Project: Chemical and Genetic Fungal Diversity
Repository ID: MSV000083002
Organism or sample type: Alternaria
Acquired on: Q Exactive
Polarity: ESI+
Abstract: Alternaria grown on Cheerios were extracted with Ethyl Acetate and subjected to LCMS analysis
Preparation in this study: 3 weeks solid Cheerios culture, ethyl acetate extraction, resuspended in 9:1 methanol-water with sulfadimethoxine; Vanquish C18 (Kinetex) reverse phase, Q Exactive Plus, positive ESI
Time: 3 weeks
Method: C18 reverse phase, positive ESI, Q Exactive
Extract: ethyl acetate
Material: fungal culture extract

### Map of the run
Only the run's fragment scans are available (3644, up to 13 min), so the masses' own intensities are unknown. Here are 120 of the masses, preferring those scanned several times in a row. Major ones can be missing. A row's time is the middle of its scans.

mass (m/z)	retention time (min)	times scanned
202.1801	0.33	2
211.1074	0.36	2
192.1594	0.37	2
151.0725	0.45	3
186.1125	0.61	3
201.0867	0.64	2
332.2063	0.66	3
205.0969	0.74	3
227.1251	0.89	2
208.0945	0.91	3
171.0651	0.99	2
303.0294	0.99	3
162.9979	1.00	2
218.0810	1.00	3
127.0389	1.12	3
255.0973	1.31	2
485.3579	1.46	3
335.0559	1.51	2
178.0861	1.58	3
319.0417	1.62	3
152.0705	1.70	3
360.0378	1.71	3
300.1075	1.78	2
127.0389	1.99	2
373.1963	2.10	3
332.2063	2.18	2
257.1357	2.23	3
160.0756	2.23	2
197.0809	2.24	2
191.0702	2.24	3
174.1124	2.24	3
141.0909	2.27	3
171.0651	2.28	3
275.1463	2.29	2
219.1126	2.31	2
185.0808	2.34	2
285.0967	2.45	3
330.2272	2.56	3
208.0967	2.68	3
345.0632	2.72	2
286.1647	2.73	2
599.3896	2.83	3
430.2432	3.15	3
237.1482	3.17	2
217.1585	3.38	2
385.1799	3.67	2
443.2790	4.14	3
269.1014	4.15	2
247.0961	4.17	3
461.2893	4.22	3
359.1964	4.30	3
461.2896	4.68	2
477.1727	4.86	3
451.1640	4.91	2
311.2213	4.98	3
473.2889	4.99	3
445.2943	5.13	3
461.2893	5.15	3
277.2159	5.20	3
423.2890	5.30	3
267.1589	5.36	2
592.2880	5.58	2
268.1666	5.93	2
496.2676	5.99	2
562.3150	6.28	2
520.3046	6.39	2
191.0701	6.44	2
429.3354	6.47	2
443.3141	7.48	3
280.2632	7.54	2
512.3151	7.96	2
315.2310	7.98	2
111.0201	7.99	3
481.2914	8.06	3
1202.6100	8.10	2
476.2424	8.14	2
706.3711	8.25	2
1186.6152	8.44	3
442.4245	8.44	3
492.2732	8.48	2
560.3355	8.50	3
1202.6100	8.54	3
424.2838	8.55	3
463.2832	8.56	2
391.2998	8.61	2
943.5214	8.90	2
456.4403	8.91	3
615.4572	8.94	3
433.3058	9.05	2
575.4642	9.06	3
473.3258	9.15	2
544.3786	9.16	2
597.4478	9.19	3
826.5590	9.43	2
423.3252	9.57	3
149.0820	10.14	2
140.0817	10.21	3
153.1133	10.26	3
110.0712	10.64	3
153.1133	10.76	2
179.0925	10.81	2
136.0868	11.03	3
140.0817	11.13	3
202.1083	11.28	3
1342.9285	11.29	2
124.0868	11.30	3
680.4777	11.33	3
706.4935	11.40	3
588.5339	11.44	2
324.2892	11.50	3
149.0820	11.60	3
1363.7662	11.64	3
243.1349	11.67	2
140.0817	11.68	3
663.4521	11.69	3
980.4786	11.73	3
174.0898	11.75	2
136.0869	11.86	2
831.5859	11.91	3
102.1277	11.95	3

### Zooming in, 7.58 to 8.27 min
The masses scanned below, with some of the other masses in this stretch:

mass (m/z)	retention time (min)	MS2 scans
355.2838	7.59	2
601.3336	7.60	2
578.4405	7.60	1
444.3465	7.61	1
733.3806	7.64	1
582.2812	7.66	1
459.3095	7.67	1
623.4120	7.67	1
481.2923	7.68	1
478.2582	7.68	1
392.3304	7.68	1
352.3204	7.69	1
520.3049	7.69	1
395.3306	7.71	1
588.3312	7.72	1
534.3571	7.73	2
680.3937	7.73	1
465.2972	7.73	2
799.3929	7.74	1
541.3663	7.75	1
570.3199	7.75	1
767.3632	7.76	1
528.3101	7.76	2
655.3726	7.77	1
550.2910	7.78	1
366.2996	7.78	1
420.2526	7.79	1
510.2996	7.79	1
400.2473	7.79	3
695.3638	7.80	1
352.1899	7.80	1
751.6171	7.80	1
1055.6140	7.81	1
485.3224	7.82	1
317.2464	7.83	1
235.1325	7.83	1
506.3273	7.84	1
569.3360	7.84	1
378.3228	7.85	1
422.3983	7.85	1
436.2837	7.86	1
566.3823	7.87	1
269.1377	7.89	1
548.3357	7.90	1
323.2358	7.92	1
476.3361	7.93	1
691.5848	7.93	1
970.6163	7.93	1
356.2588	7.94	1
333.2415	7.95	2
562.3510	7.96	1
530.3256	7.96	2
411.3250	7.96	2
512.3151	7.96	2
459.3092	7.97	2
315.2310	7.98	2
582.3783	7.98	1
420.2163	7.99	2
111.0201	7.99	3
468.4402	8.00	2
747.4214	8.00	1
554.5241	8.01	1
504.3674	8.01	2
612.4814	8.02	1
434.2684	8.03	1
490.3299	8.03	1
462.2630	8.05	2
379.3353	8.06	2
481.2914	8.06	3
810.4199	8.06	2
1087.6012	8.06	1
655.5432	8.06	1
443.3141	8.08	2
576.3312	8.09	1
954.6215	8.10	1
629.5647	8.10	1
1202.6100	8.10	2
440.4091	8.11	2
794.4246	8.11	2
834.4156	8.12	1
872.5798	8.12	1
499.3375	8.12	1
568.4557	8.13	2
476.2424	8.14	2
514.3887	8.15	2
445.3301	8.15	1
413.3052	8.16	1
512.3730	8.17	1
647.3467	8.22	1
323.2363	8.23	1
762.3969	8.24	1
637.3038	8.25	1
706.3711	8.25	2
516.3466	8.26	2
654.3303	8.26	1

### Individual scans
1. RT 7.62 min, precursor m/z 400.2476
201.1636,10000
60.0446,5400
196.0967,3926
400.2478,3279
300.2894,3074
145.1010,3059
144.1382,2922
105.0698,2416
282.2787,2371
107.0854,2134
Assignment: Level 3: C24H33NO4 | [M+H]+ | Altersetin or isomer | CC=CC=CC1C=CC2CC(C)CCC2C1(C)C(O)=C1C(=O)C(C(C)O)N=C1O The isomer CC=CC=CC1C=CC2CC(C)CCC2C1(C)C(=O)c1c(O)[nH]c(C(C)O)c1O fits about as well. Compound class: Organoheterocyclic compounds / Pyrrolines.
Annotated peaks:
105.0698 C8H9+
107.0854 C8H11+
145.1010 C11H13+
196.0967 C10H14NO3+
201.1636 C15H21+
400.2478 C24H34NO4+ precursor

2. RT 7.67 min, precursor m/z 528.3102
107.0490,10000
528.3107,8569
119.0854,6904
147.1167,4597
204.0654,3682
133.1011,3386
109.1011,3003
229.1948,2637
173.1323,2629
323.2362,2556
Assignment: Ion C34H42NO4+, likely [M+H]+ of C34H41NO4; structure open. Estimated probability 0.82.
Possible structures for C34H41NO4 [M+H]+ (probability):
Phomapyrrolidone B, CC1=CC2(C)C(=C(C)C3C4CC(C)CC(C)C4C4Oc5ccc(cc5)CC5C(O)=NC(=O)C5C(=O)C2C43)C1C, p=9%
CC1=CC2(C)C(=C(C)C3C4CC(C)CC(C)C4C4Oc5ccc(cc5)CC5(O)C=C(C(=O)C2C43)C(O)=N5)C1C, p=8%
C=CC(C)=CC1(C)C=C(C)C2C3CC(C)CC(C)C3C3Oc4ccc(cc4)CC4C(=O)NC(=O)C4C(=O)C1C32, p=4%
something else, p=79%
Annotated peaks:
107.0490 C7H7O+
109.1011 C8H13+
119.0854 C9H11+
133.1011 C10H13+
147.1167 C11H15+
173.1323 C13H17+
204.0654 C11H10NO3+
229.1948 C17H25+
323.2362 C23H31O+
528.3107 C34H42NO4+ precursor

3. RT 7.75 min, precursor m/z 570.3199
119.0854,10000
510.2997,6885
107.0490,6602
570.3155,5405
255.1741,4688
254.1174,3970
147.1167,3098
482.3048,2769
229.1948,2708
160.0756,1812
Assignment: Neutral losses: C2H4O2 to 510.2997. By mass alone: 147.1167 C11H15+, 119.0854 C9H11+, 107.0490 C7H7O+. Formula candidates: C36H44NO5+ 0.45. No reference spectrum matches.

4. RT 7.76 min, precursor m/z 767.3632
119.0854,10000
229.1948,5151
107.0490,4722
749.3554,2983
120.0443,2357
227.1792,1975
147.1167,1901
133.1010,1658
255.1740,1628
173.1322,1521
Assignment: By mass alone: 173.1322 C13H17+, 147.1167 C11H15+, 133.1010 C10H13+, 119.0854 C9H11+, 107.0490 C7H7O+. No formula scored well. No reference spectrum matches.

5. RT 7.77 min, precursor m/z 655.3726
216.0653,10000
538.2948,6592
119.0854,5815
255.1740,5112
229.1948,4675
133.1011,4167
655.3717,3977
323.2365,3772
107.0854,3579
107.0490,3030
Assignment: By mass alone: 133.1011 C10H13+, 119.0854 C9H11+, 107.0854 C8H11+, 107.0490 C7H7O+. Formula candidates: C40H51N2O6+ 0.13. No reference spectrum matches.

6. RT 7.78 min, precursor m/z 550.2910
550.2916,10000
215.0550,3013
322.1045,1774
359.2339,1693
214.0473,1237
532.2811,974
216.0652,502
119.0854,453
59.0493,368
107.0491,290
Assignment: Tentative composition C34H41NNaO4+. This ion alone may not settle the call. Estimated probability 0.68.
Annotated peaks:
59.0493 C3H7O+
107.0491 C7H7O+
119.0854 C9H11+
214.0473 C10H9NNaO3+
215.0550 C10H10NNaO3+•
216.0652 C12H10NO3+
322.1045 C17H17NNaO4+
359.2339 C24H32NaO+
532.2811 C34H39NNaO3+ loss of H2O
550.2916 C34H41NNaO4+ precursor

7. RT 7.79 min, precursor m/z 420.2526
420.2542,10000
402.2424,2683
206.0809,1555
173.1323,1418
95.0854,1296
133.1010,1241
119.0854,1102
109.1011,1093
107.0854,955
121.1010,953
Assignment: Tentative composition C27H34NO3+. Estimated probability 0.63.
Annotated peaks:
95.0854 C7H11+
107.0854 C8H11+
109.1011 C8H13+
119.0854 C9H11+
133.1010 C10H13+
173.1323 C13H17+
206.0809 C11H12NO3+
402.2424 C27H32NO2+ loss of H2O
420.2542 C27H34NO3+ precursor

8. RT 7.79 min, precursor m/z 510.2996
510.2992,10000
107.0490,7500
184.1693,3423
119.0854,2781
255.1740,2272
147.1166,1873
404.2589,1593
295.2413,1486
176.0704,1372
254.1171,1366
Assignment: Tentative composition C34H40NO3+. This ion alone may not settle the call. Estimated probability 0.86.
Annotated peaks:
107.0490 C7H7O+
119.0854 C9H11+
147.1166 C11H15+
176.0704 C10H10NO2+
184.1693 C11H22NO+
254.1171 C16H16NO2+
255.1740 C18H23O+
295.2413 C22H31+
404.2589 C27H34NO2+
510.2992 C34H40NO3+ precursor

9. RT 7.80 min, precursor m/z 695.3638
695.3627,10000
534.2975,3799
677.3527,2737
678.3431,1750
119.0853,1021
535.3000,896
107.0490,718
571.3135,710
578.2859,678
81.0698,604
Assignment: Neutral losses: H2O to 677.3527. By mass alone: 119.0853 C9H11+, 107.0490 C7H7O+, 81.0698 C6H9+. No formula scored well. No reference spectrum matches.

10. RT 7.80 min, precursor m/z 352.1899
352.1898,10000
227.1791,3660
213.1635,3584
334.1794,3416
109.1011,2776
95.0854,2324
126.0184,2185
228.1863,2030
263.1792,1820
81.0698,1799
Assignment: Tentative composition C22H26NO3+. Estimated probability 0.81.
Annotated peaks:
81.0698 C6H9+
95.0854 C7H11+
109.1011 C8H13+
126.0184 C5H4NO3+
213.1635 C16H21+
227.1791 C17H23+
263.1792 C20H23+ loss of C2H3NO3
334.1794 C22H24NO2+ loss of H2O
352.1898 C22H26NO3+ precursor

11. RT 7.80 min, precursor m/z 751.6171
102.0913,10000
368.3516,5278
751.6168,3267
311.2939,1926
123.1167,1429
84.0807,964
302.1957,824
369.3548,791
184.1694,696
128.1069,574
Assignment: By mass alone: 128.1069 C7H14NO+, 123.1167 C9H15+, 102.0913 C5H12NO+, 84.0807 C5H10N+. Formula candidates: C44H83N2O7+ 0.21. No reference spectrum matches.

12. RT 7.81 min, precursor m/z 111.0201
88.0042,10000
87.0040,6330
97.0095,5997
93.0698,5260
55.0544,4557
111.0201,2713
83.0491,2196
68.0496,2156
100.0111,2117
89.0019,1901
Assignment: No formula scored well. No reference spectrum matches.

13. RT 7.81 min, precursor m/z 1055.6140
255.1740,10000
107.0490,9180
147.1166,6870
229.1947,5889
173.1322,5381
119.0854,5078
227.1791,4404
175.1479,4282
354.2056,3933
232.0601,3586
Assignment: Ion C68H83N2O8+, likely [2M+H]+ of C34H41NO4; structure open. This ion alone may not settle the call. Estimated probability 0.78.
Annotated peaks:
107.0490 C7H7O+
119.0854 C9H11+
147.1166 C11H15+
173.1322 C13H17+
175.1479 C13H19+
227.1791 C17H23+
229.1947 C17H25+
232.0601 C12H10NO4+
255.1740 C18H23O+
354.2056 C22H28NO3+

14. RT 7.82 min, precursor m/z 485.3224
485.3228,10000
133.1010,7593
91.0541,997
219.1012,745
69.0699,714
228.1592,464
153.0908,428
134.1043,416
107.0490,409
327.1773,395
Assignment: Ion C28H46NaO5+, likely [M+Na]+ of C28H46O5; structure open. Estimated probability 0.83.
Annotated peaks:
69.0699 C5H9+
91.0541 C7H7+
107.0490 C7H7O+
133.1010 C10H13+
153.0908 C9H13O2+
219.1012 C13H15O3+
485.3228 C28H46NaO5+ precursor

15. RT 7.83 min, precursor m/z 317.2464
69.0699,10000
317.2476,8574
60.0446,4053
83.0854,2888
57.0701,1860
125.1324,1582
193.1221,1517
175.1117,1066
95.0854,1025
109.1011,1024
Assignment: Ion C21H33O2+, likely [M+H]+ of C21H32O2; structure open. Estimated probability 0.85.
Possible structures for C21H32O2 [M+H]+ (probability):
CC(C)C(C)C=CC(C)C1CCC2C3=CC(=O)OC3CCC21C (in silico), p=13%
something else, p=87%
Annotated peaks:
57.0701 C4H9+
69.0699 C5H9+
83.0854 C6H11+
95.0854 C7H11+
109.1011 C8H13+
125.1324 C9H17+
175.1117 C12H15O+
193.1221 C12H17O2+
317.2476 C21H33O2+ precursor

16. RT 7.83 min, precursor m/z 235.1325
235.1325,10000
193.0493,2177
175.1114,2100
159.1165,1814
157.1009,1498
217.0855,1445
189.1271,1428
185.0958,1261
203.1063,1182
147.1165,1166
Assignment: Ion formula C14H19O3+; adduct and structure open. Estimated probability 1.00.
Annotated peaks:
147.1165 C11H15+ loss of C3H4O3
157.1009 C12H13+ loss of C2H6O3
159.1165 C12H15+ loss of C2H4O3
175.1114 C12H15O+ loss of C2H4O2
185.0958 C13H13O+
189.1271 C13H17O+ loss of CH2O2
203.1063 C13H15O2+ loss of CH4O
235.1325 C14H19O3+ precursor

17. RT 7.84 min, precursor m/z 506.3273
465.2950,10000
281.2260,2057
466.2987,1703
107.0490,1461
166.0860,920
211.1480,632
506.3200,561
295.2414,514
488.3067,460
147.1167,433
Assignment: Tentative composition C32H44NO4+. This scan alone may not settle the call. Some main peaks are unassigned, so the spectrum may be mixed.

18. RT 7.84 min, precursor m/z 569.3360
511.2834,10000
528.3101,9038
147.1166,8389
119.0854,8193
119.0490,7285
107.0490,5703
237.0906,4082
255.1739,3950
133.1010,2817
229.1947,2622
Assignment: By mass alone: 147.1166 C11H15+, 133.1010 C10H13+, 119.0854 C9H11+, 107.0490 C7H7O+. Formula candidates: C36H45N2O4+ 0.25. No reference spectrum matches.

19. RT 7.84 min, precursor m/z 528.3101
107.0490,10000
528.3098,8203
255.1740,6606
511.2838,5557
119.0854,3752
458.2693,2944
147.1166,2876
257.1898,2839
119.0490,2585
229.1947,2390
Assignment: Ion C34H42NO4+, likely [M+H]+ of C34H41NO4; structure open. Estimated probability 0.80.
Annotated peaks:
107.0490 C7H7O+
119.0490 C8H7O+
119.0854 C9H11+
147.1166 C11H15+
229.1947 C17H25+
255.1740 C18H23O+
257.1898 C18H25O+
458.2693 C30H36NO3+ loss of C4H6O
511.2838 C34H39O4+ loss of NH3
528.3098 C34H42NO4+ precursor

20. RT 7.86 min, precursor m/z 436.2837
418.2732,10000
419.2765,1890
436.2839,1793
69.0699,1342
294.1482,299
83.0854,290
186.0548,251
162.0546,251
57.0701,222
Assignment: Tentative composition C28H38NO3+. Estimated probability 0.58.
Annotated peaks:
69.0699 C5H9+
418.2732 C28H36NO2+ loss of H2O
436.2839 C28H38NO3+ precursor

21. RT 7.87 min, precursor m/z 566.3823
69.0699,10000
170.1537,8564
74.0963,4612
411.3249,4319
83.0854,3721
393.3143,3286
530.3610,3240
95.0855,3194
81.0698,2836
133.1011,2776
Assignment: Tentative composition C35H52NO5+. This ion alone may not settle the call. Estimated probability 0.72.
Annotated peaks:
69.0699 C5H9+
74.0963 C4H12N+
81.0698 C6H9+
83.0854 C6H11+
95.0855 C7H11+
133.1011 C10H13+
170.1537 C10H20NO+
393.3143 C28H41O+
411.3249 C28H43O2+
530.3610 C35H48NO3+ loss of 2 H2O

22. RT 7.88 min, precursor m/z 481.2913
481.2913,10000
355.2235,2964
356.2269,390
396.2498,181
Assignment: Ion C28H42NaO5+, likely [M+Na]+ of C28H42O5; structure open. Estimated probability 0.84. Likely class: Prenol lipids.
Annotated peaks:
355.2235 C21H32NaO3+
481.2913 C28H42NaO5+ precursor

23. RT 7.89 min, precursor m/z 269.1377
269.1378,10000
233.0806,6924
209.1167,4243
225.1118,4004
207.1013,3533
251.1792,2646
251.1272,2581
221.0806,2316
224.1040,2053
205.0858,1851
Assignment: Ion C14H21O5+, likely [M+H]+ of C14H20O5; structure open. Estimated probability 0.91.
Possible structures for C14H20O5 [M+H]+ (probability):
COc1cc(C(C)=CC(C)(O)C(C)O)oc(=O)c1C, p=10%
Chenopodolan A, COC1=C(C)OC2OC(C)=CC(C(C)(O)C(C)O)=C12, p=5%
something else, p=85%
Annotated peaks:
205.0858 C12H13O3+
207.1013 C12H15O3+ loss of C2H6O2
209.1167 C12H17O3+ loss of C2H4O2
221.0806 C12H13O4+
224.1040 C12H16O4+•
225.1118 C12H17O4+ loss of C2H4O
251.1272 C14H19O4+ loss of H2O
269.1378 C14H21O5+ precursor

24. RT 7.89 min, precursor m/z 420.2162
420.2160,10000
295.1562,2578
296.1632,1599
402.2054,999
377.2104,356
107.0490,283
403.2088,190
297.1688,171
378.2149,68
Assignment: Tentative composition C26H30NO4+. Estimated probability 0.73.
Annotated peaks:
107.0490 C7H7O+
295.1562 C19H21NO2+•
296.1632 C19H22NO2+
377.2104 C25H29O3+ loss of HNCO
402.2054 C26H28NO3+ loss of H2O
420.2160 C26H30NO4+ precursor

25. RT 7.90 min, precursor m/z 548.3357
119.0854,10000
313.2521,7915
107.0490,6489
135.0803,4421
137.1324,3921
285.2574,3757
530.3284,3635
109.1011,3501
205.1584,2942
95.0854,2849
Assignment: Tentative composition C34H46NO5+. This ion alone may not settle the call. Estimated probability 0.88.
Annotated peaks:
95.0854 C7H11+
107.0490 C7H7O+
109.1011 C8H13+
119.0854 C9H11+
135.0803 C9H11O+
137.1324 C10H17+
205.1584 C14H21O+
285.2574 C21H33+
313.2521 C22H33O+

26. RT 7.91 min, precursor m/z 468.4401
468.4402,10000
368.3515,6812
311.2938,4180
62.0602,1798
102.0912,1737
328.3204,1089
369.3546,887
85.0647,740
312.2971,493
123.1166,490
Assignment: Likely CCCCCCCCCCCCCCCCCC(=O)OCCN1C(C)(C)CC(O)CC1(C)C or a close isomer (C29H57NO3, [M+H]+). Estimated probability 0.72. Likely class: Fatty Acyls.
Annotated peaks:
62.0602 C2H8NO+
85.0647 C5H9O+
102.0912 C5H12NO+
123.1166 C9H15+
311.2938 C20H39O2+
328.3204 C20H42NO2+
368.3515 C23H46NO2+
468.4402 C29H58NO3+ precursor

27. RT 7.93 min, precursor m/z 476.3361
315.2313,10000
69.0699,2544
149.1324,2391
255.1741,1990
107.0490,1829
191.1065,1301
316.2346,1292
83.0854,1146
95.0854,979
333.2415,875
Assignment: Tentative composition C28H46NO5+. Estimated probability 0.81.
Annotated peaks:
69.0699 C5H9+
83.0854 C6H11+
95.0854 C7H11+
107.0490 C7H7O+
149.1324 C11H17+
191.1065 C12H15O2+
255.1741 C18H23O+
315.2313 C21H31O2+
333.2415 C21H33O3+

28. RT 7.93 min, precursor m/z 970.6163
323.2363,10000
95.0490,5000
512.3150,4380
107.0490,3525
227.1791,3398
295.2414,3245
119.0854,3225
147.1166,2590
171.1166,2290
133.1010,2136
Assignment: By mass alone: 171.1166 C13H15+, 147.1166 C11H15+, 133.1010 C10H13+, 119.0854 C9H11+, 107.0490 C7H7O+, 95.0490 C6H7O+. No formula scored well. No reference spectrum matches.

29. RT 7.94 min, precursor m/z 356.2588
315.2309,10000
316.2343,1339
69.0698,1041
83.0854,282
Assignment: Formula candidates: C23H34NO2+ 0.59. If right, neutral C23H33NO2, [M+H]+. Under C23H34NO2+: fragments: 315.2309 C21H31O2+, 69.0698 C5H9+. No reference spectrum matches.

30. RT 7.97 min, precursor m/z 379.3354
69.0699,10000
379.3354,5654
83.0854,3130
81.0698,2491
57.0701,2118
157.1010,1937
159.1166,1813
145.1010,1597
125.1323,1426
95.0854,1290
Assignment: Tentative composition C28H43+. Estimated probability 0.81. Likely class: Steroids and steroid derivatives.
Annotated peaks:
57.0701 C4H9+
69.0699 C5H9+
81.0698 C6H9+
83.0854 C6H11+
95.0854 C7H11+
125.1323 C9H17+
145.1010 C11H13+
157.1010 C12H13+
159.1166 C12H15+
379.3354 C28H43+ precursor

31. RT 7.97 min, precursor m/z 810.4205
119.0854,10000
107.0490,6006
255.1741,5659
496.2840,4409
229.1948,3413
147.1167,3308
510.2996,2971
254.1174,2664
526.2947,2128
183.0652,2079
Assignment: Tentative composition C48H60NO10+. Estimated probability 0.61.
Annotated peaks:
107.0490 C7H7O+
119.0854 C9H11+
147.1167 C11H15+
183.0652 C9H11O4+
229.1948 C17H25+
254.1174 C16H16NO2+
255.1741 C18H23O+
496.2840 C33H38NO3+
510.2996 C34H40NO3+
526.2947 C34H40NO4+

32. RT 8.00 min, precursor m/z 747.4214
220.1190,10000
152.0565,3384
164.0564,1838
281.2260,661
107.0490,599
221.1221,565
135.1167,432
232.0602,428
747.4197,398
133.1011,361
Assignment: By mass alone: 164.0564 C6H6N5O+, 107.0490 C7H7O+. Formula candidates: C44H55N6O5+ 0.12. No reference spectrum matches.

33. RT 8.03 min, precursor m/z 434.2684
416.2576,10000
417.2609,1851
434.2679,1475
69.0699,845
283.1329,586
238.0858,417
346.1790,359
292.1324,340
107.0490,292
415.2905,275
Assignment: Ion C28H36NO3+, likely [M+H]+ of C28H35NO3; structure open. Estimated probability 0.91.
Annotated peaks:
69.0699 C5H9+
238.0858 C15H12NO2+
283.1329 C18H19O3+
416.2576 C28H34NO2+ loss of H2O
434.2679 C28H36NO3+ precursor

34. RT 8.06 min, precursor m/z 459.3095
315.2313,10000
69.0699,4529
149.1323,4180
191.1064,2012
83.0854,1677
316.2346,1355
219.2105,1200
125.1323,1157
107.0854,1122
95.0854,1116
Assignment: [M+H]+ of C28H42O5; a weak lead is Chaxine B, CC(C)C(C)C=CC(C)C1CCC2C(=CC(=O)OC3(C)CCC(O)CC3=O)C(=O)CCC21C or something close to it. Estimated probability 0.51. Likely class: Prenol lipids.
Possible structures for C28H42O5 [M+H]+ (probability):
Chaxine B, CC(C)C(C)C=CC(C)C1CCC2C(=CC(=O)OC3(C)CCC(O)CC3=O)C(=O)CCC21C, p=41%
CC(C)C(C)C=CC(C)C1CCC2C(=CC(=O)OC3CCC(C)(O)C(=O)C3)C(=O)CCC21C, p=16%
something else, p=43%
Annotated peaks:
69.0699 C5H9+
83.0854 C6H11+
95.0854 C7H11+
107.0854 C8H11+
125.1323 C9H17+
149.1323 C11H17+
191.1064 C12H15O2+
219.2105 C16H27+
315.2313 C21H31O2+

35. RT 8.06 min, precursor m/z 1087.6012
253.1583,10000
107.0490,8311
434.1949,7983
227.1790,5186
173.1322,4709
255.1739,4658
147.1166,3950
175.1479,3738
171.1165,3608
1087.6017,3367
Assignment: Ion C68H83N2O10+, likely [2M+H]+ of C34H41NO5; structure open. This ion alone may not settle the call. Estimated probability 0.79.
Annotated peaks:
107.0490 C7H7O+
147.1166 C11H15+
171.1165 C13H15+
173.1322 C13H17+
175.1479 C13H19+
227.1790 C17H23+
253.1583 C18H21O+
255.1739 C18H23O+
434.1949 C26H28NO5+
1087.6017 C68H83N2O10+ precursor

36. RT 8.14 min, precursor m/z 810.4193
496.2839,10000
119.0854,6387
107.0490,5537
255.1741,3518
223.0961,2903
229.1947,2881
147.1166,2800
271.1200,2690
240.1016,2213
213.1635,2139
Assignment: Tentative composition C48H60NO10+. Estimated probability 0.61.
Annotated peaks:
107.0490 C7H7O+
119.0854 C9H11+
147.1166 C11H15+
213.1635 C16H21+
223.0961 C12H15O4+
229.1947 C17H25+
240.1016 C15H14NO2+
255.1741 C18H23O+
271.1200 C16H17NO3+•
496.2839 C33H38NO3+

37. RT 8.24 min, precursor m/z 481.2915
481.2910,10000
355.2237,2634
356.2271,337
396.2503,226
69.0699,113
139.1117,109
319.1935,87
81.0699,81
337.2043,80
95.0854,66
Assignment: Ion C28H42NaO5+, likely [M+Na]+ of C28H42O5; structure open. Estimated probability 0.82. Likely class: Prenol lipids.
Annotated peaks:
69.0699 C5H9+
139.1117 C9H15O+
355.2237 C21H32NaO3+
481.2910 C28H42NaO5+ precursor

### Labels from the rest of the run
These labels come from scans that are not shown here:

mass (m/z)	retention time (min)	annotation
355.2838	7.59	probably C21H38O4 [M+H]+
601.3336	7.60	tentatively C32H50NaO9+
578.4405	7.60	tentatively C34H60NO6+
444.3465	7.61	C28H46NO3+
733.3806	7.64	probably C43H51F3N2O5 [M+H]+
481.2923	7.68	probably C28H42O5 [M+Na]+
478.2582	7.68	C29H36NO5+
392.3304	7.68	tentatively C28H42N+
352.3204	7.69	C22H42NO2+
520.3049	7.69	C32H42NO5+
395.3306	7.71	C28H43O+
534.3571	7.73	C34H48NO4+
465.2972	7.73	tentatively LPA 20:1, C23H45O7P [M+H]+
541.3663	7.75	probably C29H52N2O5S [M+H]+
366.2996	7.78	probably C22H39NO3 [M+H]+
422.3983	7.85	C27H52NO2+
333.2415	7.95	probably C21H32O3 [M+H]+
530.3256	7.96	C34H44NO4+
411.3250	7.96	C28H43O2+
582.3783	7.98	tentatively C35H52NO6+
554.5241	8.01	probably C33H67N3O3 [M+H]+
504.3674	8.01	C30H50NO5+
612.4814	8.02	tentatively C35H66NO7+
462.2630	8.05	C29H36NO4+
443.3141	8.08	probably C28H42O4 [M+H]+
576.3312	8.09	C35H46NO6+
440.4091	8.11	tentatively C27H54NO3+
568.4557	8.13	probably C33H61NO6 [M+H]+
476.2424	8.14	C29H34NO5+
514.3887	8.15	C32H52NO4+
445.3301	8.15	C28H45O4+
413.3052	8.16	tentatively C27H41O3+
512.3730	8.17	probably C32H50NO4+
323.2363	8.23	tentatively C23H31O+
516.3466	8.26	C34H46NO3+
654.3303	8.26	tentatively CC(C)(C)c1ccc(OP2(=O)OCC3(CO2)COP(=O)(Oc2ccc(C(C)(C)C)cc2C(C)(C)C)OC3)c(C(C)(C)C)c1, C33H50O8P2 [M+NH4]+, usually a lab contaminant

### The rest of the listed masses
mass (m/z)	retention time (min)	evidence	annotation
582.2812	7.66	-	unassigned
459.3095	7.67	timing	probably [M+H]+ of the molecule that gives 481.2923 (C28H42O5)
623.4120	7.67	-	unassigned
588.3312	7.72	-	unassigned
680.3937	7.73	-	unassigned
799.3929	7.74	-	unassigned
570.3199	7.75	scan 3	unassigned
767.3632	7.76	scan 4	unassigned
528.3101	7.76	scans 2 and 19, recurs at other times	probably C34H41NO4 [M+H]+ (perhaps background, or a peak's tail)
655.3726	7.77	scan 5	unassigned
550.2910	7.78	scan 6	tentatively C34H41NNaO4+
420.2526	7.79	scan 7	tentatively C27H34NO3+
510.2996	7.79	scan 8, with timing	probably [M+H-H2O]+ of the molecule that gives 1055.6140 (C34H41NO4)
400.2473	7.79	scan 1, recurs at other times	tentatively Altersetin or an isomer, C24H33NO4 [M+H]+ (perhaps background, or a peak's tail)
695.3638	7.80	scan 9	unassigned
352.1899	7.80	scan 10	tentatively C22H26NO3+
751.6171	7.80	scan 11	unassigned
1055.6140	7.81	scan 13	probably C34H41NO4 [2M+H]+
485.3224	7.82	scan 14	probably C28H46O5 [M+Na]+
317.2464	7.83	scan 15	probably C21H32O2 [M+H]+
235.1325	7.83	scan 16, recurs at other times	C14H19O3+ (perhaps background, or a peak's tail)
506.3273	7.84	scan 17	tentatively C32H44NO4+ (the spectrum may be mixed)
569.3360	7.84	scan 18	unassigned
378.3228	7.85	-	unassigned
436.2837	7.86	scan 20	tentatively C28H38NO3+
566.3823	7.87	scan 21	tentatively C35H52NO5+
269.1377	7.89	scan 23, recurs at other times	probably C14H20O5 [M+H]+ (perhaps background, or a peak's tail)
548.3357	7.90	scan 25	tentatively C34H46NO5+
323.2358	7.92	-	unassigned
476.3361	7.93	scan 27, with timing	probably [M+NH4]+ of the molecule that gives 459.3092 (tentatively Chaxine B or an isomer)
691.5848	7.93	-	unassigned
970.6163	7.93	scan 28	unassigned
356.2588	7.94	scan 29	unassigned
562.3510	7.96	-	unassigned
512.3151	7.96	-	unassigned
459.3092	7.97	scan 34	tentatively Chaxine B or an isomer, C28H42O5 [M+H]+
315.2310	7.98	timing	probably [M+H-H2O]+ of the molecule that gives 333.2415 (C21H32O3)
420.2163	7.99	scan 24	tentatively C26H30NO4+
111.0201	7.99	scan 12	unassigned
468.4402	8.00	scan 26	likely CCCCCCCCCCCCCCCCCC(=O)OCCN1C(C)(C)CC(O)CC1(C)C or an isomer, C29H57NO3 [M+H]+, usually a lab contaminant
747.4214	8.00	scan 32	unassigned
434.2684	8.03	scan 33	probably C28H35NO3 [M+H]+
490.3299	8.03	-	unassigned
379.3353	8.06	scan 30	tentatively C28H43+
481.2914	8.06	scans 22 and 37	probably C28H42O5 [M+Na]+
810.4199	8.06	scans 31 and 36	tentatively C48H60NO10+
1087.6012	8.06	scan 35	probably C34H41NO5 [2M+H]+
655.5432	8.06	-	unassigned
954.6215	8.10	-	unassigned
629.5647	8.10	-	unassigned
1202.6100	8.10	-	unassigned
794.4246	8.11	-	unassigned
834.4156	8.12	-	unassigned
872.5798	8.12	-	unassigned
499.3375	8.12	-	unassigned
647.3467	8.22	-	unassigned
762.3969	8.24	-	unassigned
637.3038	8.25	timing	probably [M+H]+ of the molecule that gives 654.3303 (C33H50O8P2), usually a lab contaminant
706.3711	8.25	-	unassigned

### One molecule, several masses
- At 7.68 min, 2 masses probably come from one molecule, C28H42O5: 481.2923 [M+Na]+ and 459.3095 [M+H]+.
- At 7.81 min, 2 masses probably come from one molecule, C34H41NO4: 1055.6140 [2M+H]+ and 510.2996 [M+H-H2O]+.
- At 7.95 min, 2 masses probably come from one molecule, C21H32O3: 333.2415 [M+H]+ and 315.2310 [M+H-H2O]+.
- At 7.97 min, 2 masses probably come from one molecule, tentatively Chaxine B or an isomer (C28H42O5): 459.3092 [M+H]+ and 476.3361 [M+NH4]+.
- At 8.26 min, 2 masses probably come from one molecule, tentatively CC(C)(C)c1ccc(OP2(=O)OCC3(CO2)COP(=O)(Oc2ccc(C(C)(C)C)cc2C(C)(C)C)OC3)c(C(C)(C)C)c1 (C33H50O8P2), usually a lab contaminant: 654.3303 [M+NH4]+ and 637.3038 [M+H]+.